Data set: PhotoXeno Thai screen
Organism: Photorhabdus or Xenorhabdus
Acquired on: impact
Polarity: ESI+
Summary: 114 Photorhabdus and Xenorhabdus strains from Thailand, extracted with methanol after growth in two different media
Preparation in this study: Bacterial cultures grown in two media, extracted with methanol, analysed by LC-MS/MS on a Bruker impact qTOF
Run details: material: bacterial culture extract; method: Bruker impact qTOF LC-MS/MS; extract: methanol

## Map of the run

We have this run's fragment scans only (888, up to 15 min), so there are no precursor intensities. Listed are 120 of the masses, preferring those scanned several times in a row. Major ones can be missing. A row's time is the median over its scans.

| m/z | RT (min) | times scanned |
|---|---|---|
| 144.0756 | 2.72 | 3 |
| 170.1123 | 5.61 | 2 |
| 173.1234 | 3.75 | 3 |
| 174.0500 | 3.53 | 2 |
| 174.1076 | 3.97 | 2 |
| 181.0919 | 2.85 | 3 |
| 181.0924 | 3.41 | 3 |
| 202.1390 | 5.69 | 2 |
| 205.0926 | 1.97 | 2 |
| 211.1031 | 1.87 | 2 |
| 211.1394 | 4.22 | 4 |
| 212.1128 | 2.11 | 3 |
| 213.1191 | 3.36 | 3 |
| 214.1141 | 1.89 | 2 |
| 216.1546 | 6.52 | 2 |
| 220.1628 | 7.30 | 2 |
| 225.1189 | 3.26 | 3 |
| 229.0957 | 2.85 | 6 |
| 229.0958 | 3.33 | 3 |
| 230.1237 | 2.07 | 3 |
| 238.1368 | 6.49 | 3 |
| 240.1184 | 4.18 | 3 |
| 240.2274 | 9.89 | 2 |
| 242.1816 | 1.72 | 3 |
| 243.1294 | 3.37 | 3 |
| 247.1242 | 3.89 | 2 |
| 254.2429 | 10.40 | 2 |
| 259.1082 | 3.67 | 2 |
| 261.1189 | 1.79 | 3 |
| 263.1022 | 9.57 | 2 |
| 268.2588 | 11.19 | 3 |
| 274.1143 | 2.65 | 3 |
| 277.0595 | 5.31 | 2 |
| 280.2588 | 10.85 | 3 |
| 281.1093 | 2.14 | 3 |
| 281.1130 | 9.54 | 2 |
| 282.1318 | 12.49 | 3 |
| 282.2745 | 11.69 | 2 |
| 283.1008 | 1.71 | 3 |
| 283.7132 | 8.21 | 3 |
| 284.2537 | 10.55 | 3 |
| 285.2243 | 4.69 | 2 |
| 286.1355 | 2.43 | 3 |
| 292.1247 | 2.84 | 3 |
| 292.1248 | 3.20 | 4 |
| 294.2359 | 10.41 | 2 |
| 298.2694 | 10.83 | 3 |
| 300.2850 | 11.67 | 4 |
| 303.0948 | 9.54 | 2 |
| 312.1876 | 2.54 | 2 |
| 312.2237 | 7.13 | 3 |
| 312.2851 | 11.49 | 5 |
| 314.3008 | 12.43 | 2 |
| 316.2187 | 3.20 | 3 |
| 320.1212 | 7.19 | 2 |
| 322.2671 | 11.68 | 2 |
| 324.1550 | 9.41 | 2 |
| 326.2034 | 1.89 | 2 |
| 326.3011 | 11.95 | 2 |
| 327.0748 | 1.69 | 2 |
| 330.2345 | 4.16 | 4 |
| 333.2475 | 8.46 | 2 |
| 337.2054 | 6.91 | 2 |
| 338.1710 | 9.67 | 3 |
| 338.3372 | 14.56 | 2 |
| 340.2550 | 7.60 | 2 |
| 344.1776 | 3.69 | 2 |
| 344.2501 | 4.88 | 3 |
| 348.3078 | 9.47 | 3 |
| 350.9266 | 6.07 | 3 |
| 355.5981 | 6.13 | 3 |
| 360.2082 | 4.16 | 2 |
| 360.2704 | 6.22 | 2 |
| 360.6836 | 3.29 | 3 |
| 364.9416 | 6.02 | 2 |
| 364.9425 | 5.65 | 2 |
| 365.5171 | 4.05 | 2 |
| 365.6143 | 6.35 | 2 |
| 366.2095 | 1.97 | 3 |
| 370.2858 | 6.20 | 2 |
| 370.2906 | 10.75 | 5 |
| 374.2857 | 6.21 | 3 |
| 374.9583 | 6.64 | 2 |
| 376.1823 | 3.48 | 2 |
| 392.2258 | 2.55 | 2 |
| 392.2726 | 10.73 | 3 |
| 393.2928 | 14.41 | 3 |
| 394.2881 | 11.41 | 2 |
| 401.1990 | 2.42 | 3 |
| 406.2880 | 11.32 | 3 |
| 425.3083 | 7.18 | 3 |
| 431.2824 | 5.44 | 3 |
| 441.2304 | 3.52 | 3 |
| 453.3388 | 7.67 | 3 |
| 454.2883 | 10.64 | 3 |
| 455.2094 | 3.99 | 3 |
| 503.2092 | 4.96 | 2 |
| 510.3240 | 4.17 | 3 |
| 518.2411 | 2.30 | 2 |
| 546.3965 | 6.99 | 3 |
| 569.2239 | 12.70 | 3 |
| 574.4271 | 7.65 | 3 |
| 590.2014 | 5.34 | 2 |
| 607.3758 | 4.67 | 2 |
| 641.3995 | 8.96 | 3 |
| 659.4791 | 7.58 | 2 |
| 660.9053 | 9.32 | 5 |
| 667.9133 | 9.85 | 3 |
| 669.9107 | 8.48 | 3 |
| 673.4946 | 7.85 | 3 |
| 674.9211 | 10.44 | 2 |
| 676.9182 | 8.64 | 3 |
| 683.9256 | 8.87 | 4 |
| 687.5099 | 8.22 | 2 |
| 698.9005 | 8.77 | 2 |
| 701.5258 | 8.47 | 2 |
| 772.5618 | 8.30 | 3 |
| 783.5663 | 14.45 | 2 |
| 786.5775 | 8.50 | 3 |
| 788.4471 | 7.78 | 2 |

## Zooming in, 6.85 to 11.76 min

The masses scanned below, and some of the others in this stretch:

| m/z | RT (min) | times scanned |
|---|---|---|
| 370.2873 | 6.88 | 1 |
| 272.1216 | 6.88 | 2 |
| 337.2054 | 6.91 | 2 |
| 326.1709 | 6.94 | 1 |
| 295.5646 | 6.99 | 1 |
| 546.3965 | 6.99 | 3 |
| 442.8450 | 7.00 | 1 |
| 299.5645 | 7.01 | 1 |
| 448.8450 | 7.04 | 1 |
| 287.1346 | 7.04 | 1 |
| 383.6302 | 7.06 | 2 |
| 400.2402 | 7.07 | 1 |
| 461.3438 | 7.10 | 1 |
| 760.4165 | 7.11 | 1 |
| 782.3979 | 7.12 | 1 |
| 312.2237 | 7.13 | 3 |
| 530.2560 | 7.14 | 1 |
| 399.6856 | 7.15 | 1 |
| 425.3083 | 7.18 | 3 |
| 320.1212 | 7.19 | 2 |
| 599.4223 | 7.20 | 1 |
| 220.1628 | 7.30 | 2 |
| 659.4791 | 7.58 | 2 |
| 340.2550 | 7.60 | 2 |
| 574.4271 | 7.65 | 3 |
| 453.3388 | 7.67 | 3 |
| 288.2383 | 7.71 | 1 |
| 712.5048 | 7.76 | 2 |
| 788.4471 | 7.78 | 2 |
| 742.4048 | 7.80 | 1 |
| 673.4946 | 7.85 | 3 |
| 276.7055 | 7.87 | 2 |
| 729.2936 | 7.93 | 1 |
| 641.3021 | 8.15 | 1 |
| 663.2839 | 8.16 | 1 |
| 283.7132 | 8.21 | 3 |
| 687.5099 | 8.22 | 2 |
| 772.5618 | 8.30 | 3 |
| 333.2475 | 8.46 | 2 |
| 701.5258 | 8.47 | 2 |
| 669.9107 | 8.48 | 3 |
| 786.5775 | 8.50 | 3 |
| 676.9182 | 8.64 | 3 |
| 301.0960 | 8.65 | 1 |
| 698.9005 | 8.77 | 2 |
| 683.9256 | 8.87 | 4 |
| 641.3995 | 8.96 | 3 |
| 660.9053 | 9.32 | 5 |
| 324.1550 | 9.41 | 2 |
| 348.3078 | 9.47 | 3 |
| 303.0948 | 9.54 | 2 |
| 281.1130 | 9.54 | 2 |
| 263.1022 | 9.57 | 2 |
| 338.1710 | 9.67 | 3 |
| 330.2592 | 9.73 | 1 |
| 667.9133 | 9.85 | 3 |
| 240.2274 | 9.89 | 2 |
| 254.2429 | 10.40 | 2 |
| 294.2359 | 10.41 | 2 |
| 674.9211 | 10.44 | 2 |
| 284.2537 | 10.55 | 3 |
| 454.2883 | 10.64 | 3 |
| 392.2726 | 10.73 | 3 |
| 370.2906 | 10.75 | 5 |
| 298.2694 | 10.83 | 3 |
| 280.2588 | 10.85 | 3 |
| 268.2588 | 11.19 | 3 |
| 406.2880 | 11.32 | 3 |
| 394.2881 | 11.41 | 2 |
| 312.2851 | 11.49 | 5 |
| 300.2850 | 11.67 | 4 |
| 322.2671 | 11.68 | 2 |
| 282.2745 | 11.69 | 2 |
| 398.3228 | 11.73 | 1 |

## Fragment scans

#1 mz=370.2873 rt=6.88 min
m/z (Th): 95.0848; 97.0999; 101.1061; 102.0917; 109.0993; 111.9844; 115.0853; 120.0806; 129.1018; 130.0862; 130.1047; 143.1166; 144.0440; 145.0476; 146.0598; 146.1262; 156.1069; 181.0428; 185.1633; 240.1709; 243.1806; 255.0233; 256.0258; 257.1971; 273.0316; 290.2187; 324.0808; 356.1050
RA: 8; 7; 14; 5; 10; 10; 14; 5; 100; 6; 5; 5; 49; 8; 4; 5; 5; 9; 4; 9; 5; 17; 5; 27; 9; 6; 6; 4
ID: Small ions: 115.0853 C5H11N2O+, 101.1061 C5H13N2+, 97.0999 C7H13+. No formula scored well. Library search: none.

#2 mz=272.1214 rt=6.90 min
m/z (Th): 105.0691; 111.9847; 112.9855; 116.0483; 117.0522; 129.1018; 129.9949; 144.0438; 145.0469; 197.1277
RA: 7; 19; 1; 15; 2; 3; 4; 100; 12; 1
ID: Tentative formulas, best first: C11H18N3O5+, score 0.13. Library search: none.

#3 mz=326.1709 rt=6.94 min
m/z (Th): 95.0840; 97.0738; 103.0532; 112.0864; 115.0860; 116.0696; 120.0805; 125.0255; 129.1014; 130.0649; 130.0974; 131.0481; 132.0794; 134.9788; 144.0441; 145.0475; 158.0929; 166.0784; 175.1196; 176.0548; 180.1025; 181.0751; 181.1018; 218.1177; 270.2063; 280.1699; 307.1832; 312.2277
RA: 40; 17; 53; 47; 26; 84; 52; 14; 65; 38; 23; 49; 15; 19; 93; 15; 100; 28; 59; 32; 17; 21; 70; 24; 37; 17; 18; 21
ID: Small ions: 116.0696 C5H10NO2+, 115.0860 C5H11N2O+. No formula scored well. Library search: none.

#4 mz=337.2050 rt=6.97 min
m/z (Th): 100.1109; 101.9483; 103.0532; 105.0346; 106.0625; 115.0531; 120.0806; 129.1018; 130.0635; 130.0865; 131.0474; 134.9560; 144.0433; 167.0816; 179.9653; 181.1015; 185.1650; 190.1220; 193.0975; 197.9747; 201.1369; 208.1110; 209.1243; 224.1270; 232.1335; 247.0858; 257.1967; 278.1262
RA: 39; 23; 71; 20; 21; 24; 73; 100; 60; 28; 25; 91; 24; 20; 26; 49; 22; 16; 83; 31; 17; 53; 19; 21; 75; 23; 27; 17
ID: Small ions: 100.1109 C6H14N+. No formula scored well. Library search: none.

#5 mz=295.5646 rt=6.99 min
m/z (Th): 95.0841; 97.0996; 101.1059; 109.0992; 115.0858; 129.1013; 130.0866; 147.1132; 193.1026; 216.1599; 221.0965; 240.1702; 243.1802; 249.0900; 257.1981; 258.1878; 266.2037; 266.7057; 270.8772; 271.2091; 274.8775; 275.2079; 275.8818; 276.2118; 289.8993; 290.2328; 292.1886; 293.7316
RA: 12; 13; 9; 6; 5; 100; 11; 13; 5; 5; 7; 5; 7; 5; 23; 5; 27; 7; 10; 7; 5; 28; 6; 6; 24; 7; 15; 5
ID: No formula scored well. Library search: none.

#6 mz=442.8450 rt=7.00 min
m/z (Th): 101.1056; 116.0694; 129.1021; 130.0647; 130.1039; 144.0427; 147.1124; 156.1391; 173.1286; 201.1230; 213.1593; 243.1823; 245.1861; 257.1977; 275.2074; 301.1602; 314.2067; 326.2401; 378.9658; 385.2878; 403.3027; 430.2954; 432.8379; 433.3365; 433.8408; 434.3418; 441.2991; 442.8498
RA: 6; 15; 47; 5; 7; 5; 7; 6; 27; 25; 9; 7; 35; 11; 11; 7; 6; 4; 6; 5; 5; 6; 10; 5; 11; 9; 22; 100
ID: Small ions: 156.1391 C9H18NO+, 116.0694 C5H10NO2+, 101.1056 C5H13N2+. No formula scored well. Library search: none.

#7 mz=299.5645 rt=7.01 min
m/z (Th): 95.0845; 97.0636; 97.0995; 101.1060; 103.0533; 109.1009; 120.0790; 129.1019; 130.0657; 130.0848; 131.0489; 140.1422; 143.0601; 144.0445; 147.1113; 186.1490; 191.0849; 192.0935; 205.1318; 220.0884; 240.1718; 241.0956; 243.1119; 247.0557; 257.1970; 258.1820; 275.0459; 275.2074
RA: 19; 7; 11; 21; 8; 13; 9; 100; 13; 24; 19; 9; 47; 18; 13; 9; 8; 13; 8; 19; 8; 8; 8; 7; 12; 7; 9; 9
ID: Small ions: 97.0995 C7H13+. No formula scored well. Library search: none.

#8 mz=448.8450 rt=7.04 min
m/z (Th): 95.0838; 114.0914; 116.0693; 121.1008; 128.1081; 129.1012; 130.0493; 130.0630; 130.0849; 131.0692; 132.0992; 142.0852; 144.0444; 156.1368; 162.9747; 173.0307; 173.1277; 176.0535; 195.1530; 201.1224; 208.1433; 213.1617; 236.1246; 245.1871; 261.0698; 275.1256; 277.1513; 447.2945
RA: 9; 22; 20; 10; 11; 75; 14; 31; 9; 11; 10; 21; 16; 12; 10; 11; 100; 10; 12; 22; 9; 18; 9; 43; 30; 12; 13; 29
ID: Small ions: 128.1081 C7H14NO+, 116.0693 C5H10NO2+. No formula scored well. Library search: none.

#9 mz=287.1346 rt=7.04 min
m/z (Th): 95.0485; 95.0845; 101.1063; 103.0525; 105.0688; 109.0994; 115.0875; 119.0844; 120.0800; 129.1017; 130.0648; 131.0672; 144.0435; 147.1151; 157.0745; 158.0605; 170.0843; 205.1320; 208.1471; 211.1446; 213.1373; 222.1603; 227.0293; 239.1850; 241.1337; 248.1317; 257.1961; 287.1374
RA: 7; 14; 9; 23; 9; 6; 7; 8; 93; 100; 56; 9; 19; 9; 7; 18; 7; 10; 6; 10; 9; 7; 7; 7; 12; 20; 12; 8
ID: Small ions: 115.0875 C5H11N2O+, 101.1063 C5H13N2+. No formula scored well. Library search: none.

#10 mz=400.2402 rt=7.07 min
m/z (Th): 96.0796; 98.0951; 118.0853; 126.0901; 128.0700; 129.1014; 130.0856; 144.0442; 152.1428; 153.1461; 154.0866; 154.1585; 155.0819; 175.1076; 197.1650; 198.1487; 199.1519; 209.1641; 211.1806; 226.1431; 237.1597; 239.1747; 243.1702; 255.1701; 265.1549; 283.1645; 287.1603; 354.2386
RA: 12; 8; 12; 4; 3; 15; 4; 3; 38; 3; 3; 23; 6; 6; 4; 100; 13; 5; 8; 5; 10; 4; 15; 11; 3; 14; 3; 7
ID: Tentative formulas, best first: C19H34N3O6+, score 0.60. Top candidate: [M+H]+ of C19H33N3O6. Assuming C19H34N3O6+: fragment formulas: 354.2386 C18H32N3O4+, 283.1645 C14H23N2O4+, 226.1431 C12H20NO3+, 211.1806 C12H23N2O+, 209.1641 C12H21N2O+, 198.1487 C11H20NO2+, 175.1076 C7H15N2O3+, 155.0819 C7H11N2O2+, 154.1585 C10H20N+, 152.1428 C10H18N+, 126.0901 C7H12NO+, 118.0853 C5H12NO2+, 98.0951 C6H12N+, 96.0796 C6H10N+. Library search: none.

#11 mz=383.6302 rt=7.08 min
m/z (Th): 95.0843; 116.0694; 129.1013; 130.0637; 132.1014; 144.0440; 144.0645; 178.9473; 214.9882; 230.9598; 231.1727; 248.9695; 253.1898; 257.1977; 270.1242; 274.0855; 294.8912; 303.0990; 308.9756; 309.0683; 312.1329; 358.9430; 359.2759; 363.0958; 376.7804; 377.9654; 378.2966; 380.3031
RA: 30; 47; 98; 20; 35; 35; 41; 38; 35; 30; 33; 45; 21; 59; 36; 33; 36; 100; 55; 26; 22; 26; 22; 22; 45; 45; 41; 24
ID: Small ions: 116.0694 C5H10NO2+. No formula scored well. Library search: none.

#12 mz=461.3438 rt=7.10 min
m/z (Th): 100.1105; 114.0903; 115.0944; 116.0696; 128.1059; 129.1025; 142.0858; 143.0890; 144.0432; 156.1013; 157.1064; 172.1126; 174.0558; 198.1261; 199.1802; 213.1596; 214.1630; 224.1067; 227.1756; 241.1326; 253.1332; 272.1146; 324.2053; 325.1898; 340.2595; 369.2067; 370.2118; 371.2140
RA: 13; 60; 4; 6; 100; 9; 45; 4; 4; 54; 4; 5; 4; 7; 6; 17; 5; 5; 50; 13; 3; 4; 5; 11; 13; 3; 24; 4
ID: Tentative composition C26H45N4O3+. A better scan would help confirm this.
Peak assignments:
  m/z 100.1105 C6H14N+
  m/z 114.0903 C6H12NO+
  m/z 116.0696 C5H10NO2+
  m/z 128.1059 C7H14NO+
  m/z 142.0858 C7H12NO2+
  m/z 156.1013 C8H14NO2+
  m/z 172.1126 C12H14N+
  m/z 198.1261 C14H16N+
  m/z 199.1802 C11H23N2O+
  m/z 213.1596 C11H21N2O2+
  m/z 224.1067 C15H14NO+
  m/z 241.1326 C15H17N2O+

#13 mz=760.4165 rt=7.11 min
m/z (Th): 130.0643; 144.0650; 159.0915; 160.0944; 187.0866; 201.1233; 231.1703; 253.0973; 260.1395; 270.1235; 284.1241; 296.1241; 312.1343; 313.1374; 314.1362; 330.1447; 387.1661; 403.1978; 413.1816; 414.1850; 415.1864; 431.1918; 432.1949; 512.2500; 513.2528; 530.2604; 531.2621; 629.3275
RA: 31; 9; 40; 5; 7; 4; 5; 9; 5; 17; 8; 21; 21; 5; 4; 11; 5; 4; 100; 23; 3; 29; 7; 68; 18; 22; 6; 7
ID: Likely formula C37H57N7O10 ([M+H]+, ion C37H58N7O10+).
Peak assignments:
  m/z 130.0643 C9H8N+
  m/z 144.0650 C6H10NO3+
  m/z 159.0915 C10H11N2+
  m/z 187.0866 C11H11N2O+
  m/z 201.1233 C9H17N2O3+
  m/z 530.2604 C26H36N5O7+

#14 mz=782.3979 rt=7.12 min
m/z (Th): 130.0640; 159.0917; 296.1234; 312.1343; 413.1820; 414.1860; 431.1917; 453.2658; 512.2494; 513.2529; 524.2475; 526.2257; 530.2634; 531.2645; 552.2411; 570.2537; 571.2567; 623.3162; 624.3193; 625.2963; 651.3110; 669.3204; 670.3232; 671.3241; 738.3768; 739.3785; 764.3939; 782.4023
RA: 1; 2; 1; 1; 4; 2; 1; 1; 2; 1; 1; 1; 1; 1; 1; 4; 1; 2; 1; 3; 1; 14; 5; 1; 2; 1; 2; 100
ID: Elutes with scan 13, and together they fit one molecule, C37H57N7O10, as [M+H]+ there and [M+Na]+ here. So this ion is probably C37H57N7NaO10+.
Peak assignments:
  m/z 130.0640 C9H8N+
  m/z 159.0917 C10H11N2+
  m/z 764.3939 C37H55N7NaO9+
  m/z 782.4023 precursor

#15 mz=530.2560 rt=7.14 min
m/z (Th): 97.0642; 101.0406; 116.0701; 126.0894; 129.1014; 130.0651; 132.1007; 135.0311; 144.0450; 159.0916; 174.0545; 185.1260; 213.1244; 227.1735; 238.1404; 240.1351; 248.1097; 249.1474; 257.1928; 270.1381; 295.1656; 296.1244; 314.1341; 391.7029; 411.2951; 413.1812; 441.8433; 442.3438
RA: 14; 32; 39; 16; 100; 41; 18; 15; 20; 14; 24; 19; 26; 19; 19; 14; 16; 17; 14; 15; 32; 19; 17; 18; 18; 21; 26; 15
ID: Small ions: 116.0701 C5H10NO2+. No formula scored well. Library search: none.

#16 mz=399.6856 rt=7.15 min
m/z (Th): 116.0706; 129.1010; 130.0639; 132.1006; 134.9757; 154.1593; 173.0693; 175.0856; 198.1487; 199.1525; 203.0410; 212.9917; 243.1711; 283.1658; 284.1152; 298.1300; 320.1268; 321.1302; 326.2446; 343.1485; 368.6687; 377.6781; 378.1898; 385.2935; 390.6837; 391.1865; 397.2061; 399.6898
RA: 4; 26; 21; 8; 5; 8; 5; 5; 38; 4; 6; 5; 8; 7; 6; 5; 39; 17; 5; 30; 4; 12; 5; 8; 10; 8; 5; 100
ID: Small ions: 154.1593 C10H20N+, 116.0706 C5H10NO2+. No formula scored well. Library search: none.

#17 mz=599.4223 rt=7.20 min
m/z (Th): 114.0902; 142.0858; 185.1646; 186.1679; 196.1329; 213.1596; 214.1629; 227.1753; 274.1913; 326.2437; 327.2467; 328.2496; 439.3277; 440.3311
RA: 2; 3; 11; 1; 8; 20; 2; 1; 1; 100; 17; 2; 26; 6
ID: Tentatively Rhabdopeptide I, CNC(C(=O)NC(C(=O)N(C)C(C(=O)N(C)C(C(=O)NCCc1c[nH]c2ccccc12)C(C)C)C(C)C)C(C)C)C(C)C or a related isomer (C33H54N6O4, [M+H]+). Class: Carboxylic acids and derivatives.
Peak assignments:
  m/z 185.1646 C10H21N2O+
  m/z 196.1329 C11H18NO2+
  m/z 213.1596 C11H21N2O2+

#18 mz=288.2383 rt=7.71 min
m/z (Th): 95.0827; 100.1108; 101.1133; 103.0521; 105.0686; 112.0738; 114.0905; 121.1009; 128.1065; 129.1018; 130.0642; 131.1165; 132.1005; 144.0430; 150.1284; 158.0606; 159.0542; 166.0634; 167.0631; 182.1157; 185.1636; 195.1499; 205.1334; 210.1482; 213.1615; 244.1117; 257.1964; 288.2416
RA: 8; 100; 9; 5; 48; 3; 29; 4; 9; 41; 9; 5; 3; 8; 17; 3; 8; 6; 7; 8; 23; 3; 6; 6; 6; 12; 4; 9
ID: Small ions: 150.1284 C10H16N+, 100.1108 C6H14N+. No formula scored well. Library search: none.

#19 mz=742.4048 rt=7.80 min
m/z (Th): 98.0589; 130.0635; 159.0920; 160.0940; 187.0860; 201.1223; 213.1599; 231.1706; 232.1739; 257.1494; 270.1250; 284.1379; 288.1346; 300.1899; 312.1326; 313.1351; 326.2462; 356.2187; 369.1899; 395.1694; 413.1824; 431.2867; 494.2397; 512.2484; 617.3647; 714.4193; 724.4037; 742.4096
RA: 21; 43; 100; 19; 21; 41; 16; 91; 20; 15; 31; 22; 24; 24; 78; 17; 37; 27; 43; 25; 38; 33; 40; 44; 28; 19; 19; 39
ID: Likely formula C37H55N7O9 ([M+H]+, ion C37H56N7O9+). Class: Peptidomimetics.
Peak assignments:
  m/z 98.0589 C5H8NO+
  m/z 130.0635 C9H8N+
  m/z 159.0920 C10H11N2+
  m/z 187.0860 C11H11N2O+
  m/z 201.1223 C9H17N2O3+
  m/z 213.1599 C11H21N2O2+
  m/z 284.1379 C16H18N3O2+
  m/z 312.1326 C17H18N3O3+
  m/z 714.4193 C36H56N7O8+
  m/z 724.4037 C37H54N7O8+
  m/z 742.4096 precursor

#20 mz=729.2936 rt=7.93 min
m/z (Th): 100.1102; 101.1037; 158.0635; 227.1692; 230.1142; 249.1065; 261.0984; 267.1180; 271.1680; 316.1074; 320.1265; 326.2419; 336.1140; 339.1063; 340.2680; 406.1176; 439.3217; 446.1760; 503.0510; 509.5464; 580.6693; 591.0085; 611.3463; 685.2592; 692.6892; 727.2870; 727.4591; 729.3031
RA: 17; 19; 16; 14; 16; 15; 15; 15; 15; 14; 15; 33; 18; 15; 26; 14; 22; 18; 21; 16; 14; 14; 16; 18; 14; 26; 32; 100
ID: Likely formula C39H42N6O7 ([M+Na]+, ion C39H42N6NaO7+). This ion alone may not settle the call.
Peak assignments:
  m/z 100.1102 C6H14N+
  m/z 227.1692 C10H24N2NaO2+
  m/z 685.2592 C38H38N4NaO7+
  m/z 729.3031 precursor

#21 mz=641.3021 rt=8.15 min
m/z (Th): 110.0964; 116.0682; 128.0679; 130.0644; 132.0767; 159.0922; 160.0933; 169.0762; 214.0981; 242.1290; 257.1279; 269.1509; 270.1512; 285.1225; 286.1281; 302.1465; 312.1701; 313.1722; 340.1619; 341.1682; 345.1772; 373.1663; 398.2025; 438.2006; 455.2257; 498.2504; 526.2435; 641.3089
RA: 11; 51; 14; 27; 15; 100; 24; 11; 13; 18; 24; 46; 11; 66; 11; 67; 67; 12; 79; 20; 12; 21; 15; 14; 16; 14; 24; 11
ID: Likely formula C35H40N6O6 ([M+H]+, ion C35H41N6O6+).
Peak assignments:
  m/z 110.0964 C7H12N+
  m/z 130.0644 C9H8N+
  m/z 132.0767 C4H10N3O2+
  m/z 159.0922 C10H11N2+
  m/z 169.0762 C11H9N2+
  m/z 242.1290 C14H16N3O+
  m/z 526.2435 C30H32N5O4+
  m/z 641.3089 precursor

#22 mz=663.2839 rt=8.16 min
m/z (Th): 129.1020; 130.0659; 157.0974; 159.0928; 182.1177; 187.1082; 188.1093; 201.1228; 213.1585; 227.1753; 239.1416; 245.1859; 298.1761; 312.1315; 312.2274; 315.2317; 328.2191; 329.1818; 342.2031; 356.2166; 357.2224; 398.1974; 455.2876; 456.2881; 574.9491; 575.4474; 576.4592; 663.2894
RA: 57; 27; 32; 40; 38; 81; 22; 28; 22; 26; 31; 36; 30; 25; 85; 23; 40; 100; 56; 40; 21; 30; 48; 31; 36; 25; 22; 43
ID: Elutes with scan 21, and the two masses fit one molecule, C35H40N6O6, as [M+H]+ there and [M+Na]+ here. So this ion is probably C35H40N6NaO6+.
Peak assignments:
  m/z 130.0659 C9H8N+
  m/z 182.1177 C10H16NO2+
  m/z 663.2894 precursor

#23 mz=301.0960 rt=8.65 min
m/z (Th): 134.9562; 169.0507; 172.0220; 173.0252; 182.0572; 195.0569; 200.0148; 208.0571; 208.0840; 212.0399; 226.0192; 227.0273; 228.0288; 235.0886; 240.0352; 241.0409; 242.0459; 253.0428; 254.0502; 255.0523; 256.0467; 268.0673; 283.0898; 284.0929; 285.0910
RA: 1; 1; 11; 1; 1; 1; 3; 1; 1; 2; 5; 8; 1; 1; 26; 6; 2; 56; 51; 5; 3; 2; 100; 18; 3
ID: Likely formula C16H16N2O2S ([M+H]+, ion C16H17N2O2S+).
Peak assignments:
  m/z 172.0220 C10H6NS+
  m/z 227.0273 C12H7N2OS+
  m/z 253.0428 C14H9N2OS+
  m/z 283.0898 C16H15N2OS+

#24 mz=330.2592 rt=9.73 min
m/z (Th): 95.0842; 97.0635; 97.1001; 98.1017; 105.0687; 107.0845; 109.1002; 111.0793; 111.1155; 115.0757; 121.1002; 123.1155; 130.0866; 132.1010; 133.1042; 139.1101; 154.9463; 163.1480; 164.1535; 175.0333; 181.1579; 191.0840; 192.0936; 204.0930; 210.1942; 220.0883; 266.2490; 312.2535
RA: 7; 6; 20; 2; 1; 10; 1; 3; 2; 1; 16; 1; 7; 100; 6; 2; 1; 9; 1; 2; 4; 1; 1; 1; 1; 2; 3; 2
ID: Likely formula C18H35NO4 ([M+H]+, ion C18H36NO4+). Class: Carboxylic acids and derivatives.
Peak assignments:
  m/z 95.0842 C7H11+
  m/z 97.0635 C6H9O+
  m/z 97.1001 C7H13+
  m/z 107.0845 C8H11+
  m/z 121.1002 C9H13+
  m/z 130.0866 C6H12NO2+
  m/z 132.1010 C6H14NO2+
  m/z 163.1480 C12H19+
Chance of each structure for C18H35NO4 [M+H]+:
  3-hydroxylauroyl leucine, CCCCCCCCCC(O)CC(=O)NC(CC(C)C)C(=O)O (in silico) 0.18
  something else 0.82

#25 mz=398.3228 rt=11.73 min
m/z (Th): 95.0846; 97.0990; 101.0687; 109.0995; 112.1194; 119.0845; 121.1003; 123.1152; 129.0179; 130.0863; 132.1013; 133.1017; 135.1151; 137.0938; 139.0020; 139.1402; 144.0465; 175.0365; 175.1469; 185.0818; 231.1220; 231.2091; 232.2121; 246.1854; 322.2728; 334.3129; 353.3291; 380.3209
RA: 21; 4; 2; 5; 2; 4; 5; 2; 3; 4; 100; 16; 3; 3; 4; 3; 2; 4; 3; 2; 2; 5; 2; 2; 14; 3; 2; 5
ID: Ion formula C23H44NO4+; adduct and structure open. Class: Carboxylic acids and derivatives.
Peak assignments:
  m/z 95.0846 C7H11+
  m/z 109.0995 C8H13+
  m/z 119.0845 C9H11+
  m/z 121.1003 C9H13+
  m/z 132.1013 C6H14NO2+
  m/z 322.2728 C20H36NO2+

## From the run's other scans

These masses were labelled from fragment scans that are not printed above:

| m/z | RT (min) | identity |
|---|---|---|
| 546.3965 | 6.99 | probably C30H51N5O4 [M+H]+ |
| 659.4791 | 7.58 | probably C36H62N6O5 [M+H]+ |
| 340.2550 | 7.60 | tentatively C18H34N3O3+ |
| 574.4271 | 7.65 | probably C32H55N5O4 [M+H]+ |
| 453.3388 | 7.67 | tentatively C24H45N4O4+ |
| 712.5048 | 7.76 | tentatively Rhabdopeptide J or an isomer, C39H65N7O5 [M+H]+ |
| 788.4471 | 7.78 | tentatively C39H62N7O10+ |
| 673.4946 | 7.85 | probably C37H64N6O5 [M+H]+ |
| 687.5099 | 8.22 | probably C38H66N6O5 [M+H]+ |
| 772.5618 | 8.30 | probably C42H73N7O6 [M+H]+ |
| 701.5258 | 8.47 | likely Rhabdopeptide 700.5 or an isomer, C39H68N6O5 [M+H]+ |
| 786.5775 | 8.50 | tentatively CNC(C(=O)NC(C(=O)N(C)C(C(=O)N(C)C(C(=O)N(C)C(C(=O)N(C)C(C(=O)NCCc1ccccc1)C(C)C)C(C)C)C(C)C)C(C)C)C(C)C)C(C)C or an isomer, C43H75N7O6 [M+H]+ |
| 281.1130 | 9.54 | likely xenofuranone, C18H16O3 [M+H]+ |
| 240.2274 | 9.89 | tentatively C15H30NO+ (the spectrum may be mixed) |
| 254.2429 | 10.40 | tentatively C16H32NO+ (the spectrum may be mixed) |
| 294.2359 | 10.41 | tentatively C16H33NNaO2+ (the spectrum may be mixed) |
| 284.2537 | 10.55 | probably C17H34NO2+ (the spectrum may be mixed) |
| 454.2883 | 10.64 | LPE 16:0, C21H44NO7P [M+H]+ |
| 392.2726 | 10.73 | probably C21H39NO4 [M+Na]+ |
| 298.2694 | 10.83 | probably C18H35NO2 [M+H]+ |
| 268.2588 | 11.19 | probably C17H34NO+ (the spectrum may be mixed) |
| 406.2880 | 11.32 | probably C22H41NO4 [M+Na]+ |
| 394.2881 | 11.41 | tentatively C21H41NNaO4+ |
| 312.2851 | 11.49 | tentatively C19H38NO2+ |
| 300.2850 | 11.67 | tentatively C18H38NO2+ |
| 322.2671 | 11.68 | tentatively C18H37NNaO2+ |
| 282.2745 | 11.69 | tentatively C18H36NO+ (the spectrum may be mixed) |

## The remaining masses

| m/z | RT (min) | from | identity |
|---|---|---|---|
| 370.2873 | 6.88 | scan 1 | unassigned |
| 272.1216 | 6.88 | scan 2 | unassigned |
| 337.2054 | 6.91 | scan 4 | unassigned |
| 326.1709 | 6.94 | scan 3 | unassigned |
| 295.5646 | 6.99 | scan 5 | unassigned |
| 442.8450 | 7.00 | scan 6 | unassigned |
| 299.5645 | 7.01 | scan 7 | unassigned |
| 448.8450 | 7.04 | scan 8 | unassigned |
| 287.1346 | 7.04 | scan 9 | unassigned |
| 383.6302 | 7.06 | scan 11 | unassigned |
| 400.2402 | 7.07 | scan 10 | unassigned |
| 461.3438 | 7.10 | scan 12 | tentatively C26H45N4O3+ |
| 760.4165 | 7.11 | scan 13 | probably C37H57N7O10 [M+H]+ |
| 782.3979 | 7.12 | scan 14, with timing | probably [M+Na]+ of the molecule that gives 760.4165 (C37H57N7O10) |
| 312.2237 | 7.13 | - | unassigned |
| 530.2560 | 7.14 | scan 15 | unassigned |
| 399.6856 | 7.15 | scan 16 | unassigned |
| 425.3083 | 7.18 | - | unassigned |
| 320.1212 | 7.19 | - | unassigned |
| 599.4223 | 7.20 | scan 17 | tentatively Rhabdopeptide I or an isomer, C33H54N6O4 [M+H]+ |
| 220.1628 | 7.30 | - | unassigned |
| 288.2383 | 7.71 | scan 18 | unassigned |
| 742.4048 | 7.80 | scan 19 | probably C37H55N7O9 [M+H]+ |
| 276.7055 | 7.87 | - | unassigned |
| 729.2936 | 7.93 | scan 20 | probably C39H42N6O7 [M+Na]+ |
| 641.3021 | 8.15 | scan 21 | probably C35H40N6O6 [M+H]+ |
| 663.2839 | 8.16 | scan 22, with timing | probably [M+Na]+ of the molecule that gives 641.3021 (C35H40N6O6) |
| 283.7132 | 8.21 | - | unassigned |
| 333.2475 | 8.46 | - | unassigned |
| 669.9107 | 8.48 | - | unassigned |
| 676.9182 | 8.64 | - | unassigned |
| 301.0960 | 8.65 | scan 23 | probably C16H16N2O2S [M+H]+ |
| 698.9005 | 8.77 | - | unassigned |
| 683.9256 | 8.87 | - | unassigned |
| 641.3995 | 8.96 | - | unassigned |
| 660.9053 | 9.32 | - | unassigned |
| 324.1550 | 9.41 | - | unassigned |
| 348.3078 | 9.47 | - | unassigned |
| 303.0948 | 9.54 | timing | probably [M+Na]+ of the molecule that gives 281.1130 (likely xenofuranone) |
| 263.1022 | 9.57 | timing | probably [M+H-H2O]+ of the molecule that gives 281.1130 (likely xenofuranone) |
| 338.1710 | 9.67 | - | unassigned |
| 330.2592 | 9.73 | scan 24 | probably C18H35NO4 [M+H]+ |
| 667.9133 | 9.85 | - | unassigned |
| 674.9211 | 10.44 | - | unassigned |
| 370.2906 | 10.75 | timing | probably [M+H]+ of the molecule that gives 392.2726 (C21H39NO4) |
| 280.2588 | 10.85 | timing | probably [M+H-H2O]+ of the molecule that gives 298.2694 (C18H35NO2) |
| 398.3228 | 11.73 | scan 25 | C23H44NO4+ |

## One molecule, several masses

- At 7.11 min, 2 masses probably come from one molecule, C37H57N7O10: 760.4165 [M+H]+ and 782.3979 [M+Na]+.
- At 8.15 min, 2 masses probably come from one molecule, C35H40N6O6: 641.3021 [M+H]+ and 663.2839 [M+Na]+.
- At 9.54 min, 3 masses probably come from one molecule, likely xenofuranone (C18H16O3): 281.1130 [M+H]+, 303.0948 [M+Na]+ and 263.1022 [M+H-H2O]+.
- At 10.73 min, 2 masses probably come from one molecule, C21H39NO4: 392.2726 [M+Na]+ and 370.2906 [M+H]+.
- At 10.83 min, 2 masses probably come from one molecule, C18H35NO2: 298.2694 [M+H]+ and 280.2588 [M+H-H2O]+.